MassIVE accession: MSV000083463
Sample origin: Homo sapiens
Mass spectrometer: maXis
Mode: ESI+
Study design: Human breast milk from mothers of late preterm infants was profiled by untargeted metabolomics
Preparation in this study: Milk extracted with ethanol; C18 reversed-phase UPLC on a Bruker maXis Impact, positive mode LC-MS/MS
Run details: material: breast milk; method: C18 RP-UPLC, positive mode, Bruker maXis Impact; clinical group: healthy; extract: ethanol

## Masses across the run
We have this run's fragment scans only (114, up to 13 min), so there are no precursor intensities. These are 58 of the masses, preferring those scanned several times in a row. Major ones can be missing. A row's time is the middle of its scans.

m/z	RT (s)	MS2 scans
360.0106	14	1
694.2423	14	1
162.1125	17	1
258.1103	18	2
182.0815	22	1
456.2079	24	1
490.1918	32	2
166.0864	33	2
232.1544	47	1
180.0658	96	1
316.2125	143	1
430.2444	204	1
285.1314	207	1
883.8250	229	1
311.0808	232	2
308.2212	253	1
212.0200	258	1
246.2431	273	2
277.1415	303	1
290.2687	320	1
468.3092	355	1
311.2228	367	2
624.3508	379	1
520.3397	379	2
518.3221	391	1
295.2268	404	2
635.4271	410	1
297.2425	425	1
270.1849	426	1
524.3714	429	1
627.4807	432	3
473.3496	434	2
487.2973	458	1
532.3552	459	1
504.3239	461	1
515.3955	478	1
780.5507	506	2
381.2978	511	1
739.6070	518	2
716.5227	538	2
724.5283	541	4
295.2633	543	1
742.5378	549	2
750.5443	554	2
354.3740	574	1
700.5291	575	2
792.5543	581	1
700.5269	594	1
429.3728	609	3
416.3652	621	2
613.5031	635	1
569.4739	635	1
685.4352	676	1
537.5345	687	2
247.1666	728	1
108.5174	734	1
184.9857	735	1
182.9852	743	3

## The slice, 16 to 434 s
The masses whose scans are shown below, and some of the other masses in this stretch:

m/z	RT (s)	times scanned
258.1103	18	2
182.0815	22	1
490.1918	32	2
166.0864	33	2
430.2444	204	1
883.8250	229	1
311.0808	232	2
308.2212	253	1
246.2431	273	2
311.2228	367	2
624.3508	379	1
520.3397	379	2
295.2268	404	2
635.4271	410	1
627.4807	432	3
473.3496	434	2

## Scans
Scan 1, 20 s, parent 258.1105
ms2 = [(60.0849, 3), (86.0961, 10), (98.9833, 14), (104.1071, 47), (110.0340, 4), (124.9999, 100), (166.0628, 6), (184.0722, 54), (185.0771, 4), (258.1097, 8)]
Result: [M+H]+ of Glycero-3-phosphocholine (C8H20NO6P); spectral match. C[N+](C)(C)CCOP(=O)([O-])OCC(O)CO.
Fragment ions: 86.0961 C5H12N+; 98.9833 H4O4P+; 104.1071 C5H14NO+ choline; 124.9999 C2H6O4P+; 166.0628 C5H13NO3P+ loss of C3H8O3; 258.1097 C8H21NO6P+ precursor

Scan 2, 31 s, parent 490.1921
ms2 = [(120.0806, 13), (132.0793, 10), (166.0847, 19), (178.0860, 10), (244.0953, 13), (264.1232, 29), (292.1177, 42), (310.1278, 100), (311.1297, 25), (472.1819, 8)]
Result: Ion C21H32NO12+, likely [M+H]+ of C21H31NO12; structure open. Confidence 0.98. Class: Carboxylic acids and derivatives.
Fragment ions: 120.0806 C8H10N+; 178.0860 C10H12NO2+; 264.1232 C14H18NO4+; 292.1177 C15H18NO5+; 310.1278 C15H20NO6+; 472.1819 C21H30NO11+ loss of H2O
Candidates for C21H31NO12 [M+H]+, with the chance of each: O=C(O)C(Cc1ccccc1)NCC1(O)OCC(O)C(OC2OC(CO)C(O)C(O)C2O)C1O, p=0.24; O=C(O)C(Cc1ccccc1)NCC1(O)OC(CO)C(OC2OC(CO)C(O)C(O)C2O)C1O (in silico), p=0.06; something else, p=0.70

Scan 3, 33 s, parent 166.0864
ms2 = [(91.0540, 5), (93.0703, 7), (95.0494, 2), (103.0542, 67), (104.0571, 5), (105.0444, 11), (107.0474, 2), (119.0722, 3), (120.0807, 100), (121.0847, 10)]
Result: [M+H]+ of Phenylalanine (C9H11NO2); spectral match. NC(Cc1ccccc1)C(=O)O.
Fragment ions: 91.0540 C7H7+ benzyl/tropylium; 93.0703 C7H9+ loss of C2H3NO2; 95.0494 C6H7O+ loss of C3H5NO; 103.0542 C8H7+ loss of CH5NO2; 120.0807 C8H10N+ phenylalanine immonium

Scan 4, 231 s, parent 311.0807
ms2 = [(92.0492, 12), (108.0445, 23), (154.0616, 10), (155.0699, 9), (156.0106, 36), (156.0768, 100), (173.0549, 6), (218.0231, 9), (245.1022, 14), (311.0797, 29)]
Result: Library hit: Sulfadimethoxine; C12H14N4O4S; [M+H]+; n1c(OC)cc(NS(=O)(=O)c2ccc(N)cc2)nc1OC. Could also be Sulfadoxine (COc1ncnc(NS(=O)(=O)c2ccc(N)cc2)c1OC). Belongs to Benzenoids / Benzene and substituted derivatives.
Fragment ions: 92.0492 C6H6N+; 108.0445 C6H6NO+; 154.0616 C6H8N3O2+; 155.0699 C8H11O3+; 156.0106 C6H6NO2S+; 156.0768 C6H10N3O2+; 173.0549 C6H9N2O4+; 218.0231 C6H8N3O4S+ loss of C6H7N; 311.0797 C12H15N4O4S+ precursor

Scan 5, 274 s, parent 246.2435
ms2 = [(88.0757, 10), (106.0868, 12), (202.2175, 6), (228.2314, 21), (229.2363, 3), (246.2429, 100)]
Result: Composition C14H32NO2+; not identified further. Confidence 1.00. Class: Fatty Acyls.
Fragment ions: 202.2175 C12H28NO+ loss of C2H4O; 228.2314 C14H30NO+ loss of H2O; 246.2429 C14H32NO2+ precursor

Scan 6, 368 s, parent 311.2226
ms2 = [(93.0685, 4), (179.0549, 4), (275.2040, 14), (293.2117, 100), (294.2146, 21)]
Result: Ion C18H31O4+, likely [M+H]+ of C18H30O4; structure open. Confidence 0.90.
Fragment ions: 293.2117 C18H29O3+ loss of H2O

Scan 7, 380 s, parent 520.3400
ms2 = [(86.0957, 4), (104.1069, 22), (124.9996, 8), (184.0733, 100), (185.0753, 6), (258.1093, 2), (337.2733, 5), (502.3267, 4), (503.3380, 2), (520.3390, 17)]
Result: Level 3: LPC 18:2 | C26H50NO7P | [M+H]+.
Fragment ions: 86.0957 C5H12N+; 104.1069 C5H14NO+; 124.9996 C2H6O4P+; 184.0733 C5H15NO4P+; 337.2733 C21H37O3+; 520.3390 C26H51NO7P+ precursor

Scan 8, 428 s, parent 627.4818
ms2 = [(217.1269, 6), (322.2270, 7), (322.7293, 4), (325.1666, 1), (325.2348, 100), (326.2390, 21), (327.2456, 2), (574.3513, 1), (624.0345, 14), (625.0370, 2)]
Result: Composition C34H68NaO8+; not identified further. Confidence 0.93.
Fragment ions: 325.2348 C17H34NaO4+

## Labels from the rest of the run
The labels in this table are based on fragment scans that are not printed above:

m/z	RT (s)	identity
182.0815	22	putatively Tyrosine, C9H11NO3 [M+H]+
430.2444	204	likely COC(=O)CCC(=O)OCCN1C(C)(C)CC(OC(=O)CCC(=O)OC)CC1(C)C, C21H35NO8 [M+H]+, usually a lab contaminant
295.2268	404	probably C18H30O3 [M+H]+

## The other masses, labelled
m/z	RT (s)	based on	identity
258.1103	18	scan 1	putatively Glycero-3-phosphocholine, C8H20NO6P [M+H]+
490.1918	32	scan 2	probably C21H31NO12 [M+H]+
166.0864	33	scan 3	putatively Phenylalanine, C9H11NO2 [M+H]+
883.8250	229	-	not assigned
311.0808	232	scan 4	putatively Sulfadimethoxine or an isomer, C12H14N4O4S [M+H]+, often an added standard
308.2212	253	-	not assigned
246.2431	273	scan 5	C14H32NO2+
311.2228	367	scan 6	probably C18H30O4 [M+H]+
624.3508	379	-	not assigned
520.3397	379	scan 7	LPC 18:2, C26H50NO7P [M+H]+
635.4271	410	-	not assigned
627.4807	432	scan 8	C34H68NaO8+
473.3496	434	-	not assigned